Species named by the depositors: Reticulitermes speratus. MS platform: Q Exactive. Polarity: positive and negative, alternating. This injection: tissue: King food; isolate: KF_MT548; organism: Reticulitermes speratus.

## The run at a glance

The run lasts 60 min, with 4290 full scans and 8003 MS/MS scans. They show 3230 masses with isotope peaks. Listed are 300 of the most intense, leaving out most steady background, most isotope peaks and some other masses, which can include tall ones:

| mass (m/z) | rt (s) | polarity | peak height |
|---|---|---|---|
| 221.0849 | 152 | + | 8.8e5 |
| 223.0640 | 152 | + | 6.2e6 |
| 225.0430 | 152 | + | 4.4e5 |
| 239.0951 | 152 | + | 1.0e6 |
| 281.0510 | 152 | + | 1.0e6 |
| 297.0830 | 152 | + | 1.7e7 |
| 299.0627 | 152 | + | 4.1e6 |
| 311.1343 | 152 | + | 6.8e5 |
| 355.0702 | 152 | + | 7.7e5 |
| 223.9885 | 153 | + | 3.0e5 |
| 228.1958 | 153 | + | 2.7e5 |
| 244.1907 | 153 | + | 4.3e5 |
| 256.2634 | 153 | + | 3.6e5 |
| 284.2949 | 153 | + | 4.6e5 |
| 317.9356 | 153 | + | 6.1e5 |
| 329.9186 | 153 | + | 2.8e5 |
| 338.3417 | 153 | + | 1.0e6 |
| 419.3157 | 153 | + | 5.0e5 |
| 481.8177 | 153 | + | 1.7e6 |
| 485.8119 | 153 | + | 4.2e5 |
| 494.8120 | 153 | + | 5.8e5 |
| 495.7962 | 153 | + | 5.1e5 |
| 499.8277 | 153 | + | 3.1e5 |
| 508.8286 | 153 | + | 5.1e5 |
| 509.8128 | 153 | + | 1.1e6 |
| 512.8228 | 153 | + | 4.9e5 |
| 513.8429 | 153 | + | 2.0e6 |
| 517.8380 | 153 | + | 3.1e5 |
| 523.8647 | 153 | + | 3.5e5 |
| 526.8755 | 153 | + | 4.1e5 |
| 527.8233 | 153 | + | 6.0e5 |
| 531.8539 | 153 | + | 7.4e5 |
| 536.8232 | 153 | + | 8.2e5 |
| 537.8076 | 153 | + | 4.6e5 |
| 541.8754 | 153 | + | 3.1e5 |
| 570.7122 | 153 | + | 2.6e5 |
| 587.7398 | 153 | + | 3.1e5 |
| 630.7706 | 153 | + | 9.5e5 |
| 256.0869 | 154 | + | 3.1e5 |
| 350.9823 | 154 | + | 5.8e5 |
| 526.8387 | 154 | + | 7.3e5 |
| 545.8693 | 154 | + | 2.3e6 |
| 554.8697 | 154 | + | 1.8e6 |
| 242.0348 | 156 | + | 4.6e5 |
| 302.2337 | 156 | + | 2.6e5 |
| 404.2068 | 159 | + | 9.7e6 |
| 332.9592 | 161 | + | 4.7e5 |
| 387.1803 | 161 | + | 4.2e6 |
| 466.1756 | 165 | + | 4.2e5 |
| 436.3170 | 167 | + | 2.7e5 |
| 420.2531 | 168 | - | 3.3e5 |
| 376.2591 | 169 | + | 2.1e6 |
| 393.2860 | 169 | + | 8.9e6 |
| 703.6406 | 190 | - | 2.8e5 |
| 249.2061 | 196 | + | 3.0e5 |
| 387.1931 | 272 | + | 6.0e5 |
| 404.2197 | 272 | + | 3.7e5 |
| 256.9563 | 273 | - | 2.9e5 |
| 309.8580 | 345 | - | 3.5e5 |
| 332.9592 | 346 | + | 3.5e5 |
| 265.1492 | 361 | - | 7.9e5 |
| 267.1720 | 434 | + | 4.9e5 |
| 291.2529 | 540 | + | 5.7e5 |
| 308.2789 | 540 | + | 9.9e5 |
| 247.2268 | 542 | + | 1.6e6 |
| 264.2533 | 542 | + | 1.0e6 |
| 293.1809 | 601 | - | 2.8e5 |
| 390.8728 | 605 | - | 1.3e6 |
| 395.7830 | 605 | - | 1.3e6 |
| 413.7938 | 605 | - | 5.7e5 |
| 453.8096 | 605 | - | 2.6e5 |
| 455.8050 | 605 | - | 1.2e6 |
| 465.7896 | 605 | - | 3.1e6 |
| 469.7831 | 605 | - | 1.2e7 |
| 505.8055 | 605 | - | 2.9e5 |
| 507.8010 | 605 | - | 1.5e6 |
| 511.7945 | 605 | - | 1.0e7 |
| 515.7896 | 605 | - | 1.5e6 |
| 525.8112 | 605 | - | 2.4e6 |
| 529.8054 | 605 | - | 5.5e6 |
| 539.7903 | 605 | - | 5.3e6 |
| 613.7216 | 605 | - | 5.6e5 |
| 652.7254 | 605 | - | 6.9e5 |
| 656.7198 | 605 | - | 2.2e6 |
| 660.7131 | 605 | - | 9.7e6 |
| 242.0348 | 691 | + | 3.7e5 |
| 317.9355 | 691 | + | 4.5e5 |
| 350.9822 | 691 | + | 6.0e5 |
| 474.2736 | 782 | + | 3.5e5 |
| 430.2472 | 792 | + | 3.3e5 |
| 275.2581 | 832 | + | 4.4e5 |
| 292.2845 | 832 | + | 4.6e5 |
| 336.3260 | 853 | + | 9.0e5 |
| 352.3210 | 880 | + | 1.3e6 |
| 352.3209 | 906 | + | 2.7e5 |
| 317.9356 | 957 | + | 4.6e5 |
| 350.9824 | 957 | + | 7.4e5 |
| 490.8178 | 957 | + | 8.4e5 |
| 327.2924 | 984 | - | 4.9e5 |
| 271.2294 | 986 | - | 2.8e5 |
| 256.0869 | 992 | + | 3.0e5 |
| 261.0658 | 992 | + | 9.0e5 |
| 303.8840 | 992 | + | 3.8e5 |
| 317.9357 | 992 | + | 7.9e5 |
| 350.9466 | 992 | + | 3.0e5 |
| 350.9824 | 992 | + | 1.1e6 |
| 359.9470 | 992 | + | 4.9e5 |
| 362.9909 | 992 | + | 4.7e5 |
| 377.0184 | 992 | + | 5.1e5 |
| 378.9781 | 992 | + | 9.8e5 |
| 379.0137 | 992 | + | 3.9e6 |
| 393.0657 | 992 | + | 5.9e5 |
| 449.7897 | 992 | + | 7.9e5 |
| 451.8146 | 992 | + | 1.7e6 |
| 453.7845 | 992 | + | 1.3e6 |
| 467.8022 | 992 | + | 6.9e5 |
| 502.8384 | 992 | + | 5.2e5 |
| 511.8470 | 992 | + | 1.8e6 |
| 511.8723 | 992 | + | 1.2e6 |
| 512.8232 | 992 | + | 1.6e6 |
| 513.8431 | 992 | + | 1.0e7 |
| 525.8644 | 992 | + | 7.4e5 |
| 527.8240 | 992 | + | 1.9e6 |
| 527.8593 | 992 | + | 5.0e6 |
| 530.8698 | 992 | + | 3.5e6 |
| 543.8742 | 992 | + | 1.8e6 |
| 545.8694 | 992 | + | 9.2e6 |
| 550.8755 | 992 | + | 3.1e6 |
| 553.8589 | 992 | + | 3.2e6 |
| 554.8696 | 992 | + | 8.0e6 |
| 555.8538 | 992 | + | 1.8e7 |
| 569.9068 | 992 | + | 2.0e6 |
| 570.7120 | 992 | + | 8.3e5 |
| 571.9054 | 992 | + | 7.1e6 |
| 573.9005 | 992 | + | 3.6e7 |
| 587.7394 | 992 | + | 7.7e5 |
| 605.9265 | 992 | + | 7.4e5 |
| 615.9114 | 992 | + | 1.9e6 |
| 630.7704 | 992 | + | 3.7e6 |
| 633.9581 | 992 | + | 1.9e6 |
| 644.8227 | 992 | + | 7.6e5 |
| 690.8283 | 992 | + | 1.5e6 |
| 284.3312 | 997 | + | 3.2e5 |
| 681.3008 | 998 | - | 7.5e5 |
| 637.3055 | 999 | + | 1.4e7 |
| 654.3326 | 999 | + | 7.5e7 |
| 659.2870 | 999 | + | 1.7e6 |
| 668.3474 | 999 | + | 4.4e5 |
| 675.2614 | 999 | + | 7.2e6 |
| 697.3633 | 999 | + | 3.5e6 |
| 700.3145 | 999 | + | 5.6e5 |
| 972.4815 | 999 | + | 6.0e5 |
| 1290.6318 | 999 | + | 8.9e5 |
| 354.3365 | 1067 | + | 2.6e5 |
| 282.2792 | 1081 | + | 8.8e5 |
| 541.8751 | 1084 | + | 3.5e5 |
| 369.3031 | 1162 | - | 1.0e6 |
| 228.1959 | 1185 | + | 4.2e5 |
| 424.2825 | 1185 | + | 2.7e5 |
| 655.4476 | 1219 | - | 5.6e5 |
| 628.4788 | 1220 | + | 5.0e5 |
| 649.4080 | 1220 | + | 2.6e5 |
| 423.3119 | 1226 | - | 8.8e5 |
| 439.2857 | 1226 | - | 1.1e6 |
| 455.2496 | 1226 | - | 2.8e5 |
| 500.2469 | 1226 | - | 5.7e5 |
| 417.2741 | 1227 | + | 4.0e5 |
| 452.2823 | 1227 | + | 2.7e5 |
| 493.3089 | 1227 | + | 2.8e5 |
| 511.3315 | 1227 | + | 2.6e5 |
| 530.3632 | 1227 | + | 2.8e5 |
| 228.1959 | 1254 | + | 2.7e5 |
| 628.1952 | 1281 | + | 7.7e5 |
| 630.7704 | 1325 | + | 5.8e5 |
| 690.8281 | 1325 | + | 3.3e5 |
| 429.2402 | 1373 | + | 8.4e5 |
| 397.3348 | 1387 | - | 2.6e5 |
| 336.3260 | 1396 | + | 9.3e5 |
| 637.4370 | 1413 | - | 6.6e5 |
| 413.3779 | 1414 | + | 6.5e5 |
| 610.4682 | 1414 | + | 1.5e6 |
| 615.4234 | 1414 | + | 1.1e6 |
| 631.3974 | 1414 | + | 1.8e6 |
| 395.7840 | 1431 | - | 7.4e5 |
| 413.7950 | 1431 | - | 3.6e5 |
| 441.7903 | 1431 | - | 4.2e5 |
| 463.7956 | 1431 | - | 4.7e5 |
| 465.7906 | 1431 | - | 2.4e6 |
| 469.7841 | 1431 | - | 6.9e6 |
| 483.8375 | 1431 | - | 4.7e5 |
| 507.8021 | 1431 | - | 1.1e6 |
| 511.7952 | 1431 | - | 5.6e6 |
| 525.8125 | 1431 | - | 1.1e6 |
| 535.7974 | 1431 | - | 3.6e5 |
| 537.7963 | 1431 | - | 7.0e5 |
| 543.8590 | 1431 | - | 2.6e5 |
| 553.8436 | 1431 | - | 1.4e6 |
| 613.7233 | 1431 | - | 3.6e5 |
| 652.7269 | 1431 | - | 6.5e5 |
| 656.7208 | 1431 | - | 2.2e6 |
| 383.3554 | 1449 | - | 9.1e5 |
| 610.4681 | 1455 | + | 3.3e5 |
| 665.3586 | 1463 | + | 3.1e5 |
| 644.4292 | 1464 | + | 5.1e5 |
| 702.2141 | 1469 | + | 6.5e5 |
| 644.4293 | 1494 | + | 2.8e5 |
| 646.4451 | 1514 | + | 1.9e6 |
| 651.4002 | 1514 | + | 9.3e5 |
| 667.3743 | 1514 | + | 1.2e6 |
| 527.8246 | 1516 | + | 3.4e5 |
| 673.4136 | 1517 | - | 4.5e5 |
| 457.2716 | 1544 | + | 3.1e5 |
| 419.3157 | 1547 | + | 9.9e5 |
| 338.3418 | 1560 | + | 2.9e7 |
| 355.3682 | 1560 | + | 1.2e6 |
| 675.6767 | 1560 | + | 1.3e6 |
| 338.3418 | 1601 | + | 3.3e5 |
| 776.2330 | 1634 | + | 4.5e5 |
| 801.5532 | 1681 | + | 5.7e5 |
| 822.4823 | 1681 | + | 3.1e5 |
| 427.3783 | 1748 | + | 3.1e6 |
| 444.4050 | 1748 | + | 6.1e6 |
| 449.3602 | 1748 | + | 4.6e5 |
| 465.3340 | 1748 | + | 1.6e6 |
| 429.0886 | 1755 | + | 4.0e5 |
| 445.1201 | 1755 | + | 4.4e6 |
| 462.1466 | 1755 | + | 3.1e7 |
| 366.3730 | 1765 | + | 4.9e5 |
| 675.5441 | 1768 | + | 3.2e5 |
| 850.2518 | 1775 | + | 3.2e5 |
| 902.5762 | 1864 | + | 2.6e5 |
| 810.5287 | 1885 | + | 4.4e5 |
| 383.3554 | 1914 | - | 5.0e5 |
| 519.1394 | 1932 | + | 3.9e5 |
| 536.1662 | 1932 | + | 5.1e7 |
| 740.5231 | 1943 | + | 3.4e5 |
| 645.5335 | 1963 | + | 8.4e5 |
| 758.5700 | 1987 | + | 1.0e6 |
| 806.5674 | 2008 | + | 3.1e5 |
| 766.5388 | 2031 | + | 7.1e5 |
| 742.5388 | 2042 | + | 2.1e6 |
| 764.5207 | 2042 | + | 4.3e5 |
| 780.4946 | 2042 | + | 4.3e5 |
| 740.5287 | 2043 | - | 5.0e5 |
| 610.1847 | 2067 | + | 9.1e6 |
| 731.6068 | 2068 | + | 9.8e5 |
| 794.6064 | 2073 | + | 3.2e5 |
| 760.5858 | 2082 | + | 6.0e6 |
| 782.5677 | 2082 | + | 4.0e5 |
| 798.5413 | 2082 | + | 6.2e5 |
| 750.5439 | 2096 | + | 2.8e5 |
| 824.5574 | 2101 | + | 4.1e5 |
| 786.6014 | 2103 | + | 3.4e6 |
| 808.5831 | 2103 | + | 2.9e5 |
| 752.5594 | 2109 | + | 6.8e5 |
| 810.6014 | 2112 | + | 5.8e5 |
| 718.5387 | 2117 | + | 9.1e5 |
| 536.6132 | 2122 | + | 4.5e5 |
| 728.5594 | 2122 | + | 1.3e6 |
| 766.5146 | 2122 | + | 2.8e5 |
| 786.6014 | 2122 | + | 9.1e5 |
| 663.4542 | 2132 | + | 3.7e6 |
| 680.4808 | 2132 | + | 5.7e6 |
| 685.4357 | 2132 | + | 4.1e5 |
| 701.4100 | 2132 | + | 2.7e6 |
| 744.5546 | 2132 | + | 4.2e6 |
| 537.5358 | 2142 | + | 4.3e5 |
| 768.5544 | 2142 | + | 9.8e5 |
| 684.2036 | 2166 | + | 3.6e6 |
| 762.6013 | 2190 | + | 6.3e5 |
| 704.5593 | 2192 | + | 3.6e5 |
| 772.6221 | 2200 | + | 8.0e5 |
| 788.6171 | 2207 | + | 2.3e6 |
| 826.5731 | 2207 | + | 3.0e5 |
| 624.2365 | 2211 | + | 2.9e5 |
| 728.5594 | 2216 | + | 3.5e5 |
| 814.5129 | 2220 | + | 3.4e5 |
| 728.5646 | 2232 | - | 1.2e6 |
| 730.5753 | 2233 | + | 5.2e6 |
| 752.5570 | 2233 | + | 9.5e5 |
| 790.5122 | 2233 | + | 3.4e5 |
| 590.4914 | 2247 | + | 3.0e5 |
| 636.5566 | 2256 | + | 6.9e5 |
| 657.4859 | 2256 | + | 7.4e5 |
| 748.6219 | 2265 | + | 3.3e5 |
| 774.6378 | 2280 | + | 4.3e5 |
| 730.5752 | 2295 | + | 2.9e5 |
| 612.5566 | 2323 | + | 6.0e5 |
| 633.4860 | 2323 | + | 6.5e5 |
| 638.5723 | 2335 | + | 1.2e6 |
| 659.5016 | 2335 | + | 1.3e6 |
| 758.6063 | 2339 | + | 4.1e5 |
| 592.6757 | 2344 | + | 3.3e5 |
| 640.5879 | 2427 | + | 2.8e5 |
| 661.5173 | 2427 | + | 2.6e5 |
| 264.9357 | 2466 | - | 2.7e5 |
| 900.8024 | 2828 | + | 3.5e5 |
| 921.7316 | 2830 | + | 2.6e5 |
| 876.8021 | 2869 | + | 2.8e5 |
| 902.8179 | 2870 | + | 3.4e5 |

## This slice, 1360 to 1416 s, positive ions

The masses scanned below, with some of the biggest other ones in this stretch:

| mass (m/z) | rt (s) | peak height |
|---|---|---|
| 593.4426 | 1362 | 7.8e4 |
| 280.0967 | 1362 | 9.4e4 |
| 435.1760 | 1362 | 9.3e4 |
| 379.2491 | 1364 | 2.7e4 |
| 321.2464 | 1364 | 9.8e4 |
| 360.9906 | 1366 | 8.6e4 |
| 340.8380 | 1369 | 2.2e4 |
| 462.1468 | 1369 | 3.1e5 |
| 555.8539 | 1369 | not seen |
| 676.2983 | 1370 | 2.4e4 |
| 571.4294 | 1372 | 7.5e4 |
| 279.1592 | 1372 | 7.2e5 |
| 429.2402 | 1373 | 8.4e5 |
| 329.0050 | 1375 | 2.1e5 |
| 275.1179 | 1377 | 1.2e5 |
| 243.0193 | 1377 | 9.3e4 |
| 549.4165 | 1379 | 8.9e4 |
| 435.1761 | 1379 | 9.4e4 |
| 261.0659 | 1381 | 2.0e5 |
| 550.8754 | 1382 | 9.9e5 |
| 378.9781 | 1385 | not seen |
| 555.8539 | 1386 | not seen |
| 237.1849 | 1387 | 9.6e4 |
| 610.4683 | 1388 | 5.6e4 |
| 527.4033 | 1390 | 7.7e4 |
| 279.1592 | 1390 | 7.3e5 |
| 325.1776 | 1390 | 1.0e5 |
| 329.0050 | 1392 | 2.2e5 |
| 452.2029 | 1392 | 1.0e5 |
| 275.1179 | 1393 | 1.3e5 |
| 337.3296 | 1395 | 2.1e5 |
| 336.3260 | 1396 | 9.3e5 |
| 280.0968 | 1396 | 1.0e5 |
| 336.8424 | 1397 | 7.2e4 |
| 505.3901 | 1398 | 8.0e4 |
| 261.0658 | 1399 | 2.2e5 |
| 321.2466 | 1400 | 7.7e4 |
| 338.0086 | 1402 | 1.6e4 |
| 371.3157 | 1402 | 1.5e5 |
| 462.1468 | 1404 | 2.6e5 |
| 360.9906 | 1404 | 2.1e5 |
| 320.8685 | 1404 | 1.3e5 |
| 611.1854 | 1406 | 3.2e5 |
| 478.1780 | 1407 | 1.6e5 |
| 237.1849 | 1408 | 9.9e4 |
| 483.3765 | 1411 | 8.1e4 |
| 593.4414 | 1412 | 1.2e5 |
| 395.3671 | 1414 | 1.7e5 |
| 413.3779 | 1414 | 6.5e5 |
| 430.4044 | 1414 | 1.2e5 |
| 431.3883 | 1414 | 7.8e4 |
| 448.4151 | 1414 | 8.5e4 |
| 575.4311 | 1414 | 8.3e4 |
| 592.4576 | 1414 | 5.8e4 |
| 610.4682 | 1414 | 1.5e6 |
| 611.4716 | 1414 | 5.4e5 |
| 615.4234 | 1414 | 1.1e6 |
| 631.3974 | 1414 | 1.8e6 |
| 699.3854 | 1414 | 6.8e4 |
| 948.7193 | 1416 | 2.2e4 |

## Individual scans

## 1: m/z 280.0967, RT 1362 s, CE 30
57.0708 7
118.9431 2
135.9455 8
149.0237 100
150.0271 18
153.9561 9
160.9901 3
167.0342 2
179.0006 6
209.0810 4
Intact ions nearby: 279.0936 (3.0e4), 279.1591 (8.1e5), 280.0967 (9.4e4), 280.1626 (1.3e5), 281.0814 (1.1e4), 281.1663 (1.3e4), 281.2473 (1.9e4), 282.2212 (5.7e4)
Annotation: Tentative formulas, best first: C17H14NO3+ 0.42. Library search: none. The spectrum may be mixed.

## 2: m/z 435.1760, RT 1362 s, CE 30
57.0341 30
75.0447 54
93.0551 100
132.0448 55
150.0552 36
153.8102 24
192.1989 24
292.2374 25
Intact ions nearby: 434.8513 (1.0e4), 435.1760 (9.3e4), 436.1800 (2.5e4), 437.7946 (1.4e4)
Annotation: Tentative composition C21H27N2O8+. (p = 0.63).
Chance of each structure for C21H26N2O8 [M+H]+:
  O=C(Nc1ccc(Cc2ccc(NC(=O)OCC(O)CO)cc2)cc1)OCC(O)CO (in silico) (18%)
  not listed (82%)
Fragment ions:
  150.0552 C8H8NO2+
  132.0448 C8H6NO+
  93.0551 C3H9O3+
  75.0447 C3H7O2+
  57.0341 C3H5O+

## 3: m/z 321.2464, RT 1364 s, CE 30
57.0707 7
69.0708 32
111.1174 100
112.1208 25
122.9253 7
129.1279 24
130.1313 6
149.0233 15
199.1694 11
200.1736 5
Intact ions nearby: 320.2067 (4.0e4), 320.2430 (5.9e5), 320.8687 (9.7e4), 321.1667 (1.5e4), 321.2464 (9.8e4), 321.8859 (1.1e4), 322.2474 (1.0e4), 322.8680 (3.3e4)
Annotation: Ion C16H34NO5+, likely [M+NH4]+ of C16H30O5; structure open. The selected precursor is its M+1 isotope peak. (p = 0.89) The spectrum may be mixed.

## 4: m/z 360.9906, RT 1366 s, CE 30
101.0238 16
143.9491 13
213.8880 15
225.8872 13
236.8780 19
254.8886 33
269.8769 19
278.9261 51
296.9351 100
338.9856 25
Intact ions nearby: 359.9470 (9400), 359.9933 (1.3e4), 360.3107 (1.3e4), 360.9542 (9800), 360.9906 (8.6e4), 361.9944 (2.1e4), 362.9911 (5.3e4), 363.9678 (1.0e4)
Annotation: Reads as inorganic or metal-containing ion. (p = 0.80)

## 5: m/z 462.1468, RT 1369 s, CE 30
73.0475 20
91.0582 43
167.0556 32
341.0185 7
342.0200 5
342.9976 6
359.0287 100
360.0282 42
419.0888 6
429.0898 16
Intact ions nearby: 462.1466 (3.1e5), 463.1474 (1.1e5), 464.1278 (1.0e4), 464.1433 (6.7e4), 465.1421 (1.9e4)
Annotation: Reads as siloxane background ion. (p = 0.95)

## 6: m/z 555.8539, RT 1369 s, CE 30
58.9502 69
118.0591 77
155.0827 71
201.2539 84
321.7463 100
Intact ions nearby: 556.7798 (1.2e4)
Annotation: Reads as inorganic or metal-containing ion. A better scan would help confirm this. (p = 0.78)

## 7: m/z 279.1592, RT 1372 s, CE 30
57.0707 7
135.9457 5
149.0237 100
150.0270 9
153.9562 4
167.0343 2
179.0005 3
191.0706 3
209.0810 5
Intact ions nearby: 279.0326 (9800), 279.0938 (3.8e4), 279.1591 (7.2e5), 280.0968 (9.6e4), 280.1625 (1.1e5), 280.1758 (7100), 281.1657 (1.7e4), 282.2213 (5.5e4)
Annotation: [M+H]+ of C16H22O4; a weak lead is Dibutyl phthalate, CCCCOC(=O)c1ccccc1C(=O)OCCCC or something close to it. (p = 0.54). Likely class: Benzene and substituted derivatives.
Fragment ions:
  209.0810 C11H13O4+ loss of C5H10
  149.0237 C8H5O3+
  57.0707 C4H9+

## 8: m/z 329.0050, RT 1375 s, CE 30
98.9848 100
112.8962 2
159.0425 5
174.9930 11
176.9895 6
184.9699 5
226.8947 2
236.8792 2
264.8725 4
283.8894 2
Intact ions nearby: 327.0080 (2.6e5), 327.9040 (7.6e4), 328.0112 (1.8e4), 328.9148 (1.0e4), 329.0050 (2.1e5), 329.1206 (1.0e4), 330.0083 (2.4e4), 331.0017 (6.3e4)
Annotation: Reads as inorganic or metal-containing ion. A better scan would help confirm this. (p = 0.78)

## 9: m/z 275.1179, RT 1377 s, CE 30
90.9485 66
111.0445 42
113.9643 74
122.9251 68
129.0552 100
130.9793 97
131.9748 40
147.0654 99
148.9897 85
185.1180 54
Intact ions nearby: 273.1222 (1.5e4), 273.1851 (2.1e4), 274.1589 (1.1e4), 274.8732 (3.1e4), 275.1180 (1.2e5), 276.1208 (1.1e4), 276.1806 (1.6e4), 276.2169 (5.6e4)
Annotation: Reads as iron adduct ion (FeC11H25NO3+). (p = 0.91)

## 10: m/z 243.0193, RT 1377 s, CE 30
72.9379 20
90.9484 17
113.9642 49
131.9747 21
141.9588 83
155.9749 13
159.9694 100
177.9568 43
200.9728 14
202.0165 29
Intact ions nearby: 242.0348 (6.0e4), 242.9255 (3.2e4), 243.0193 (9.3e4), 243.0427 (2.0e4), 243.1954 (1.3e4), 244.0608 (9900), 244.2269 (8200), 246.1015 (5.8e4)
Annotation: Reads as inorganic or metal-containing ion. (p = 0.80)

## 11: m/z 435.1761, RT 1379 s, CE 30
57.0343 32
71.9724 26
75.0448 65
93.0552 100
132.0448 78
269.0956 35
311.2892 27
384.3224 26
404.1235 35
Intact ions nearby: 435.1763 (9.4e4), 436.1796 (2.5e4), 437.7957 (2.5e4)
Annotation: Tentative composition C21H27N2O8+. Another ion of the same compound would help confirm this. (p = 0.55).
Fragment ions:
  132.0448 C8H6NO+
  93.0552 C3H9O3+
  75.0448 C3H7O2+
  57.0343 C3H5O+

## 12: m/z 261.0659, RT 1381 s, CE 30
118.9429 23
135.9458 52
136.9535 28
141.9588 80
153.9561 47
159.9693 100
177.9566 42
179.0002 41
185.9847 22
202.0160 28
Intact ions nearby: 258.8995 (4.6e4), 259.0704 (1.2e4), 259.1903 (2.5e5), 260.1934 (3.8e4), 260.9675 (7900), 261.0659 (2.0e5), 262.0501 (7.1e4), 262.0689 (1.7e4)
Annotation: Reads as iron adduct ion (FeC9H19NO4+). (p = 0.83)

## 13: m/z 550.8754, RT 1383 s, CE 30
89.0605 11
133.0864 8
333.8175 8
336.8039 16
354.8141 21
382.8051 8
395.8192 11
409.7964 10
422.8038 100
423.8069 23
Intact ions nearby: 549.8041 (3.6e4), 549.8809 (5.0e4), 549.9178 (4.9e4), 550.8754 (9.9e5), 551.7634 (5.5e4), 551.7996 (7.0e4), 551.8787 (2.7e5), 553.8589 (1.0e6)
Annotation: Reads as inorganic or metal-containing ion. (p = 0.65)

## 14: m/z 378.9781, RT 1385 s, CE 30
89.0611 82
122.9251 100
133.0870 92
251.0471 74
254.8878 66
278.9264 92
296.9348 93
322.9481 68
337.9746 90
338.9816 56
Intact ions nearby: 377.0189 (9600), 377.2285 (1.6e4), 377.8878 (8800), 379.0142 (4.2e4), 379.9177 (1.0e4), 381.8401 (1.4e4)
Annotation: Reads as inorganic or metal-containing ion. (p = 0.65)

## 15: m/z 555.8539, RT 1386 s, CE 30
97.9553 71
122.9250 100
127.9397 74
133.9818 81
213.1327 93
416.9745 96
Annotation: Reads as inorganic or metal-containing ion. (p = 0.65)

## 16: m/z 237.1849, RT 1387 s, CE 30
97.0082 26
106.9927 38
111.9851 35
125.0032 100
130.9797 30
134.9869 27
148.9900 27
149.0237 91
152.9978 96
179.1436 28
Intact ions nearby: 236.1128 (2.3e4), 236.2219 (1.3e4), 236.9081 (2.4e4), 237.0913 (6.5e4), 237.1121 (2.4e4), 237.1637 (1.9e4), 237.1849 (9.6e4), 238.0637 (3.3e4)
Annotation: Tentative composition C15H25O2+. The call may need more than this one scan. Some main peaks are unassigned, so the spectrum may be mixed. The spectrum may be mixed.

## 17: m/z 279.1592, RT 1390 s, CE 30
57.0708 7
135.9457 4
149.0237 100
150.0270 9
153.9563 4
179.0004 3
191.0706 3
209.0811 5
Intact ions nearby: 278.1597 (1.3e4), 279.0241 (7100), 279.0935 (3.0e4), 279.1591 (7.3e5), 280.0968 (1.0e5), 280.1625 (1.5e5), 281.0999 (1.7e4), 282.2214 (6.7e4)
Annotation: [M+H]+ of C16H22O4; a weak lead is Dibutyl phthalate, CCCCOC(=O)c1ccccc1C(=O)OCCCC or something close to it. (p = 0.55). Likely class: Benzene and substituted derivatives.
Fragment ions:
  209.0811 C11H13O4+ loss of C5H10
  149.0237 C8H5O3+
  57.0708 C4H9+

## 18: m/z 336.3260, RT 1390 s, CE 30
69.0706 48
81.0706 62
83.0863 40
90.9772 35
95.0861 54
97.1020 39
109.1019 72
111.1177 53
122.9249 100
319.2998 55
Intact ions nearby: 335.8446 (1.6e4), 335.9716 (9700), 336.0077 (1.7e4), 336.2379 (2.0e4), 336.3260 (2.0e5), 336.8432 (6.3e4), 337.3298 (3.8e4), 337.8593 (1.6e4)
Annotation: Composition C22H42NO+; not identified further. (p = 0.96).
Fragment ions:
  319.2998 C22H39O+ loss of NH3
  111.1177 C8H15+
  109.1019 C8H13+
  97.1020 C7H13+
  95.0861 C7H11+
  83.0863 C6H11+
  81.0706 C6H9+
  69.0706 C5H9+

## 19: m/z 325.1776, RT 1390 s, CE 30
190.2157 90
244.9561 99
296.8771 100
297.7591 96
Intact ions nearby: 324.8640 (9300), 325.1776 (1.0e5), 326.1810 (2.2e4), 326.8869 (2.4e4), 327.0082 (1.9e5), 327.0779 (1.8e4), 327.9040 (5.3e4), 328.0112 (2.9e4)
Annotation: Composition C16H30KO4+; not identified further. Another ion of the same compound would help confirm this. Some main peaks are unassigned, so the spectrum may be mixed.

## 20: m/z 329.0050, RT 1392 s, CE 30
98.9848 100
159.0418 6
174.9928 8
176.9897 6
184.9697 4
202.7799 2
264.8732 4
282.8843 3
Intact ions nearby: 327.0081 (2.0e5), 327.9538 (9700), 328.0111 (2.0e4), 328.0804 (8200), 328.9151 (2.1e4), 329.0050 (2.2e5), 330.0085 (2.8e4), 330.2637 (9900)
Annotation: Reads as inorganic or metal-containing ion. A better scan would help confirm this. (p = 0.78)

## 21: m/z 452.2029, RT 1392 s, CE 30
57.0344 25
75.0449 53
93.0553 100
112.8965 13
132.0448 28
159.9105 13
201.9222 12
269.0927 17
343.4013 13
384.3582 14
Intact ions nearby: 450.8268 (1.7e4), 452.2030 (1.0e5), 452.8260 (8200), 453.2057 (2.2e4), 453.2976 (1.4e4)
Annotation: Ion C21H30N3O8+, likely [M+NH4]+ of C21H26N2O8; structure open. (p = 0.88). Likely class: Benzene and substituted derivatives. A better scan would help confirm this.
Chance of each structure for C21H26N2O8 [M+NH4]+:
  O=C(Nc1ccc(Cc2ccc(NC(=O)OCC(O)CO)cc2)cc1)OCC(O)CO (in silico) (17%)
  O=C(Nc1ccc(Cc2ccc(NC(=O)OC(CO)CO)cc2)cc1)OC(CO)CO (5%)
  not listed (78%)
Fragment ions:
  132.0448 C8H6NO+
  93.0553 C3H9O3+
  75.0449 C3H7O2+
  57.0344 C3H5O+

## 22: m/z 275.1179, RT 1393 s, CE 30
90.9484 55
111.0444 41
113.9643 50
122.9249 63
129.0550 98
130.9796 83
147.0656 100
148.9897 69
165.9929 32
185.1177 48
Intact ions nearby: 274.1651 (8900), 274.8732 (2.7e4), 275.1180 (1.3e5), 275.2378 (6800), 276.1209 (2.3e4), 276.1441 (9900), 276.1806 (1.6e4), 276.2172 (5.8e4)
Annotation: Reads as iron adduct ion (FeC11H25NO3+). (p = 0.91)

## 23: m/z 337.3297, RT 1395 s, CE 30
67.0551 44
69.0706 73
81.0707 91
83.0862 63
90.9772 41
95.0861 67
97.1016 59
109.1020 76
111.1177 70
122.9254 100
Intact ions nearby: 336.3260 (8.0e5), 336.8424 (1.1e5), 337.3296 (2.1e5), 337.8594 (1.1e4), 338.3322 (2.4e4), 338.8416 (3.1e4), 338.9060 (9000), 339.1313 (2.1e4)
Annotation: Tentative composition C22H42NO+. The selected precursor is its M+1 isotope peak. (p = 0.74)

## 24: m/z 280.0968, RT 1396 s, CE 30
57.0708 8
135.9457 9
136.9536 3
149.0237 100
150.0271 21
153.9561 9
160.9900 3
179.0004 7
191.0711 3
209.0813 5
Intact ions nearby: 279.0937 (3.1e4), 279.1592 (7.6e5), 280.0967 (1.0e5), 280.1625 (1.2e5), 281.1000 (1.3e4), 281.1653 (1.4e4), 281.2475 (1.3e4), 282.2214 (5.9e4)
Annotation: Tentative formulas, best first: C17H14NO3+ 0.69. If right, neutral C17H13NO3, [M+H]+. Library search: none. The spectrum may be mixed.

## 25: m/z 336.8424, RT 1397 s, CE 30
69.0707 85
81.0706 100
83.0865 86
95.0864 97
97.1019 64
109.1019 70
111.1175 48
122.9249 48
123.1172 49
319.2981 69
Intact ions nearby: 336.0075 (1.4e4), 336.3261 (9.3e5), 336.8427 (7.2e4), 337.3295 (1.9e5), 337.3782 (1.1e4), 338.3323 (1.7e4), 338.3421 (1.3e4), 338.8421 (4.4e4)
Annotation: Reads as inorganic or metal-containing ion. A better scan would help confirm this. (p = 0.78) The spectrum may be mixed.

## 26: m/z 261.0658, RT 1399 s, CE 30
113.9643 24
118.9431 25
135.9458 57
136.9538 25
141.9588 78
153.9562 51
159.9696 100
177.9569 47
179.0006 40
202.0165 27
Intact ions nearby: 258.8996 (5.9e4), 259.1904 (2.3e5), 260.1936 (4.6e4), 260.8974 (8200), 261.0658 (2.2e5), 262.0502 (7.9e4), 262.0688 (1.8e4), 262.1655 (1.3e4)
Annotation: Reads as iron adduct ion (FeC9H19NO4+). (p = 0.83)

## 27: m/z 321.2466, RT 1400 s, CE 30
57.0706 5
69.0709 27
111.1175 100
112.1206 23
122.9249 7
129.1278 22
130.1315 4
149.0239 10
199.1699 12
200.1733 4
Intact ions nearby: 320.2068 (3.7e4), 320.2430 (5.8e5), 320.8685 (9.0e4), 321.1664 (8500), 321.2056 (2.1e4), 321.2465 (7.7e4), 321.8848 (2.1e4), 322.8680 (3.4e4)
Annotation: Ion C16H34NO5+, likely [M+NH4]+ of C16H30O5; structure open. The selected precursor is its M+1 isotope peak. (p = 0.89) The spectrum may be mixed.

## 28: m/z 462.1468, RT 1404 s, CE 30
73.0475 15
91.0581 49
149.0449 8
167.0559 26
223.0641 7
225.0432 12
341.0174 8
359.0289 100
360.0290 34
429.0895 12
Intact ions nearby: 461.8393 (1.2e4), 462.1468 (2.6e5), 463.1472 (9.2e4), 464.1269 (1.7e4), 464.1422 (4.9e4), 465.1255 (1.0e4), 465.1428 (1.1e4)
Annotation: Reads as siloxane background ion. (p = 0.95)

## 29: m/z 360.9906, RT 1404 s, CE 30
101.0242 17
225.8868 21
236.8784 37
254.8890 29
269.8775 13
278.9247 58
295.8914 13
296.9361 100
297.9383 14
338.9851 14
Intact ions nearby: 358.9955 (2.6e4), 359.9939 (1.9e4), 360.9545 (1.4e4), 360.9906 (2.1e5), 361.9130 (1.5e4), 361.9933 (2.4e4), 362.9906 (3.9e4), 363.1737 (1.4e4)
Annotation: Reads as inorganic or metal-containing ion. (p = 0.80)

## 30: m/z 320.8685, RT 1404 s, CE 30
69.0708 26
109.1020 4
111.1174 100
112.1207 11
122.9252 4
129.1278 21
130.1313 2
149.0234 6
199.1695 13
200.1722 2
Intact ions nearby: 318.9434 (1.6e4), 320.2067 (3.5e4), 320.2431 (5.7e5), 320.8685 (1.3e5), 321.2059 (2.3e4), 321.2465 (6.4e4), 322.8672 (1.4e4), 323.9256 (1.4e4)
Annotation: Formula: undetermined. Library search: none. The spectrum may be mixed.

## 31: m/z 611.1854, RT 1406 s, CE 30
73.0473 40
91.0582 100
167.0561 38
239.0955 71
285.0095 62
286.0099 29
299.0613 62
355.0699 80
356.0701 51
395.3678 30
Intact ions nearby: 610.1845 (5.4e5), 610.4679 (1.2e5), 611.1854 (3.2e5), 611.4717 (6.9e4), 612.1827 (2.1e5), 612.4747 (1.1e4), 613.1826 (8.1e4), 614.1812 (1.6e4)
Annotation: Reads as siloxane background ion. A better scan would help confirm this. (p = 0.93)

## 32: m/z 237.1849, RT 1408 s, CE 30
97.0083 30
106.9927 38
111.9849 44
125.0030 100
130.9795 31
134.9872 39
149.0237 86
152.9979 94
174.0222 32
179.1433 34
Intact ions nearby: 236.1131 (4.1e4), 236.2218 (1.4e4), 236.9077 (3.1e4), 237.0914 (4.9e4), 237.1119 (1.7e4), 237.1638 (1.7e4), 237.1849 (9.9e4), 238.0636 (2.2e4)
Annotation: Tentative composition C15H25O2+. The call may need more than this one scan. Some main peaks are unassigned, so the spectrum may be mixed. The spectrum may be mixed.

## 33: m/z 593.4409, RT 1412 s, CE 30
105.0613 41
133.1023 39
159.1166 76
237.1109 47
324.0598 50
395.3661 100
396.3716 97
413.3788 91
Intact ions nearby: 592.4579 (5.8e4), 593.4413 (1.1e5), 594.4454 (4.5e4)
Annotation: Tentative composition C35H61O7+.

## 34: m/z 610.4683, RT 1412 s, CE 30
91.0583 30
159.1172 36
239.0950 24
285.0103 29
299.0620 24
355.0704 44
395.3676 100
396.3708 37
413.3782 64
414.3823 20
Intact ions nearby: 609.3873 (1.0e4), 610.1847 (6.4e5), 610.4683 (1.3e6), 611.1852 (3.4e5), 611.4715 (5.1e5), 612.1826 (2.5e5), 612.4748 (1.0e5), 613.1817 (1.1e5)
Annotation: Elutes with scan 33, and together they fit one molecule, C35H60O7, as [M+H]+ there and [M+NH4]+ here. The ion is then C35H64NO7+.

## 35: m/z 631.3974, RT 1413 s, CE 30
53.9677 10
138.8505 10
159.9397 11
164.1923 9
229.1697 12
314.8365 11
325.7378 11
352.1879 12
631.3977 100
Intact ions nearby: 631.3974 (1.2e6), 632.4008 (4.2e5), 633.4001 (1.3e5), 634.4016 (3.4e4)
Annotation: Appears at about the same time as scan 33, and together they fit one molecule, C35H60O7, as [M+H]+ there and [M+K]+ here. That would make the ion C35H60KO7+.

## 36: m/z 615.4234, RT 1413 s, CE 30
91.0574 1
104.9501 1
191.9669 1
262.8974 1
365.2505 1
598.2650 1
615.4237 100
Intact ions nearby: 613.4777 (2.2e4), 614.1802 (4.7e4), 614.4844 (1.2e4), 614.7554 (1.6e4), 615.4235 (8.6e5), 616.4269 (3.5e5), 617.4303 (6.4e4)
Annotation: Appears at about the same time as scan 33, and together they fit one molecule, C35H60O7, as [M+H]+ there and [M+Na]+ here. That would make the ion C35H60NaO7+.

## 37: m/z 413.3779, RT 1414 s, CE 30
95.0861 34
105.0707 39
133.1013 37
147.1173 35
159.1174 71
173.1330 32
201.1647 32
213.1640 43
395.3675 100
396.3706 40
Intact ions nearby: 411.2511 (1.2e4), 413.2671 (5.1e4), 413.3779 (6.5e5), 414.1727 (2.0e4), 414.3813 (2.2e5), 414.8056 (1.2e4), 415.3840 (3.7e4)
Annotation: Composition C29H49O+; not identified further. (p = 0.99). Likely class: Steroids and steroid derivatives.
Fragment ions:
  395.3675 C29H47+ loss of H2O
  213.1640 C16H21+
  201.1647 C15H21+
  173.1330 C13H17+
  159.1174 C12H15+
  147.1173 C11H15+
  133.1013 C10H13+
  105.0707 C8H9+
  95.0861 C7H11+

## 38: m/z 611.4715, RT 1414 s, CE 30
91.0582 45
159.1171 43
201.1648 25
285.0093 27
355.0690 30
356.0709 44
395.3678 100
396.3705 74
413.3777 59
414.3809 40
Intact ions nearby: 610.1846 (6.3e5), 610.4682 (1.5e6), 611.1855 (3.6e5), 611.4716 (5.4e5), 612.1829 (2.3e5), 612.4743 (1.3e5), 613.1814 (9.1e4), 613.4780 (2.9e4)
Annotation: Formula: undetermined. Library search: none. The spectrum may be mixed.

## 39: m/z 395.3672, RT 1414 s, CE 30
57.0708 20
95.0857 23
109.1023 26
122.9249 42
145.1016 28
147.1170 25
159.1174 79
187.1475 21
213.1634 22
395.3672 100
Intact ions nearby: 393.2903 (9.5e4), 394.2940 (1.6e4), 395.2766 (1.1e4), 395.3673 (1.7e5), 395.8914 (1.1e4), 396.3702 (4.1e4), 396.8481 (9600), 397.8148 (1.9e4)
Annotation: Appears at about the same time as scan 37, and together they fit one molecule, C29H48O, as [M+H]+ there and [M+H-H2O]+ here. That would make the ion C29H47+.
Fragment ions:
  395.3672 precursor
  213.1634 C16H21+
  159.1174 C12H15+
  147.1170 C11H15+
  145.1016 C11H13+
  109.1023 C8H13+
  95.0857 C7H11+
  57.0708 C4H9+

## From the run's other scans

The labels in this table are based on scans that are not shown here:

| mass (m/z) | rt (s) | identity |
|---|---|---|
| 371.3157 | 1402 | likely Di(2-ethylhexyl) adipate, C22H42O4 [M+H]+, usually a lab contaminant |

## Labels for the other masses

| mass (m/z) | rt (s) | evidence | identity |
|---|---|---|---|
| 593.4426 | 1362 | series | probably a PEG-type polymer or detergent, one of a series with steps of C2H4O |
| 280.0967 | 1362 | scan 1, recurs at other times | no label (perhaps background, or a peak's tail) |
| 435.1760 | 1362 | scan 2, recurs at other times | tentatively C21H27N2O8+ (perhaps background, or a peak's tail) |
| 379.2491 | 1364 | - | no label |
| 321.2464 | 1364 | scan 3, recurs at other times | perhaps an isotope peak of C16H34NO5+ (perhaps background, or a peak's tail) |
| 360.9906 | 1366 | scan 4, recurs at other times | probably an inorganic or metal-containing ion (perhaps background, or a peak's tail) |
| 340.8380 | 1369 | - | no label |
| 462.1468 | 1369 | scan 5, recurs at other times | probably a siloxane background ion (perhaps background, or a peak's tail) |
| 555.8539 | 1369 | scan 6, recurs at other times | probably an inorganic or metal-containing ion (not in the survey scan, so doubtful) (perhaps background, or a peak's tail) |
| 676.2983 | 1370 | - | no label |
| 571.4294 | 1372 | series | probably a PEG-type polymer or detergent, one of a series with steps of C2H4O |
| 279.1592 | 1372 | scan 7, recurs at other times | tentatively Dibutyl phthalate or an isomer, C16H22O4 [M+H]+, usually a lab contaminant (perhaps background, or a peak's tail) |
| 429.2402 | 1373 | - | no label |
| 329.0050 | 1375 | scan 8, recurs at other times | probably an inorganic or metal-containing ion (perhaps background, or a peak's tail) |
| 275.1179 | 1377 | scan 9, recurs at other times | probably an iron adduct ion (perhaps background, or a peak's tail) |
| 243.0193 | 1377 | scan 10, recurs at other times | probably an inorganic or metal-containing ion (perhaps background, or a peak's tail) |
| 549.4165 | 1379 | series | probably a PEG-type polymer or detergent, one of a series with steps of C2H4O |
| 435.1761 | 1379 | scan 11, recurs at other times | tentatively C21H27N2O8+ (perhaps background, or a peak's tail) |
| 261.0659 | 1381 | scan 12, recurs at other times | probably an iron adduct ion (perhaps background, or a peak's tail) |
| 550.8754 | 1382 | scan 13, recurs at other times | probably an inorganic or metal-containing ion (perhaps background, or a peak's tail) |
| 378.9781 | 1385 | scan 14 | probably an inorganic or metal-containing ion (not in the survey scan, so doubtful) |
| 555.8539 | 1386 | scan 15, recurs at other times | probably an inorganic or metal-containing ion (not in the survey scan, so doubtful) (perhaps background, or a peak's tail) |
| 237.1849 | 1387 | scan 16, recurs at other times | tentatively C15H25O2+ (the spectrum may be mixed) (perhaps background, or a peak's tail) |
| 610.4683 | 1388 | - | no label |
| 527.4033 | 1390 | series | probably a PEG-type polymer or detergent, one of a series with steps of C2H4O |
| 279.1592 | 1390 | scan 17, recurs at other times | tentatively Dibutyl phthalate or an isomer, C16H22O4 [M+H]+, usually a lab contaminant (perhaps background, or a peak's tail) |
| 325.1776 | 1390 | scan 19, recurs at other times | probably C16H30KO4+ (the spectrum may be mixed) (perhaps background, or a peak's tail) |
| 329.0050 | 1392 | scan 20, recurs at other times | probably an inorganic or metal-containing ion (perhaps background, or a peak's tail) |
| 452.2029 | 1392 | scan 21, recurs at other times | probably C21H26N2O8 [M+NH4]+ (perhaps background, or a peak's tail) |
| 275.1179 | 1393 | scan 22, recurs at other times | probably an iron adduct ion (perhaps background, or a peak's tail) |
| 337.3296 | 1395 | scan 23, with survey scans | probably an isotope peak of 336.3260 |
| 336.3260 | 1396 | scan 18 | C22H42NO+ |
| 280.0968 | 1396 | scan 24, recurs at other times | no label (perhaps background, or a peak's tail) |
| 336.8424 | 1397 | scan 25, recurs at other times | probably an inorganic or metal-containing ion (perhaps background, or a peak's tail) |
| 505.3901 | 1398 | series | probably a PEG-type polymer or detergent, one of a series with steps of C2H4O |
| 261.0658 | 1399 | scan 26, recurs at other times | probably an iron adduct ion (perhaps background, or a peak's tail) |
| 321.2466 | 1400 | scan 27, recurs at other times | perhaps an isotope peak of C16H34NO5+ (perhaps background, or a peak's tail) |
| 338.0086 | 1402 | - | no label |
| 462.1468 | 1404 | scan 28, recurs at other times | probably a siloxane background ion (perhaps background, or a peak's tail) |
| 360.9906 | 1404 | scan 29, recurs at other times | probably an inorganic or metal-containing ion (perhaps background, or a peak's tail) |
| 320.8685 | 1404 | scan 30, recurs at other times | no label (perhaps background, or a peak's tail) |
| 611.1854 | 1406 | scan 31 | probably a siloxane background ion |
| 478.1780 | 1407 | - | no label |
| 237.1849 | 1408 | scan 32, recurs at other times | tentatively C15H25O2+ (the spectrum may be mixed) (perhaps background, or a peak's tail) |
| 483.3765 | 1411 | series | probably a PEG-type polymer or detergent, one of a series with steps of C2H4O |
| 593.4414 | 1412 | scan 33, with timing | probably [M+H]+ of the molecule that gives 631.3974 (tentatively C35H60O7) |
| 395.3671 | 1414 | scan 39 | probably C29H47+ |
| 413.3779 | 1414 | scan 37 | C29H49O+ |
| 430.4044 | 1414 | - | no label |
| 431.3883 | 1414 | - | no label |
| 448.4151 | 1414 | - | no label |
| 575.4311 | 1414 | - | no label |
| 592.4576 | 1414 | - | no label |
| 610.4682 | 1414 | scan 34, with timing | probably [M+NH4]+ of the molecule that gives 631.3974 (tentatively C35H60O7) |
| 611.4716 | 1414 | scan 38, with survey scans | probably an isotope peak of 610.4682 |
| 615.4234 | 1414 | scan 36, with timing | probably [M+Na]+ of the molecule that gives 631.3974 (tentatively C35H60O7) |
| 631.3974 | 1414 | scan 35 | tentatively C35H60KO7+, which with 593.4414, 615.4234 and 610.4682 fits [M+K]+ of C35H60O7 |
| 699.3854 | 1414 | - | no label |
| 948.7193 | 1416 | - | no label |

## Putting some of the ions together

- At 1414 s, 4 masses probably come from one molecule, C35H60O7: 631.3974 [M+K]+, 593.4414 [M+H]+, 615.4234 [M+Na]+ and 610.4682 [M+NH4]+.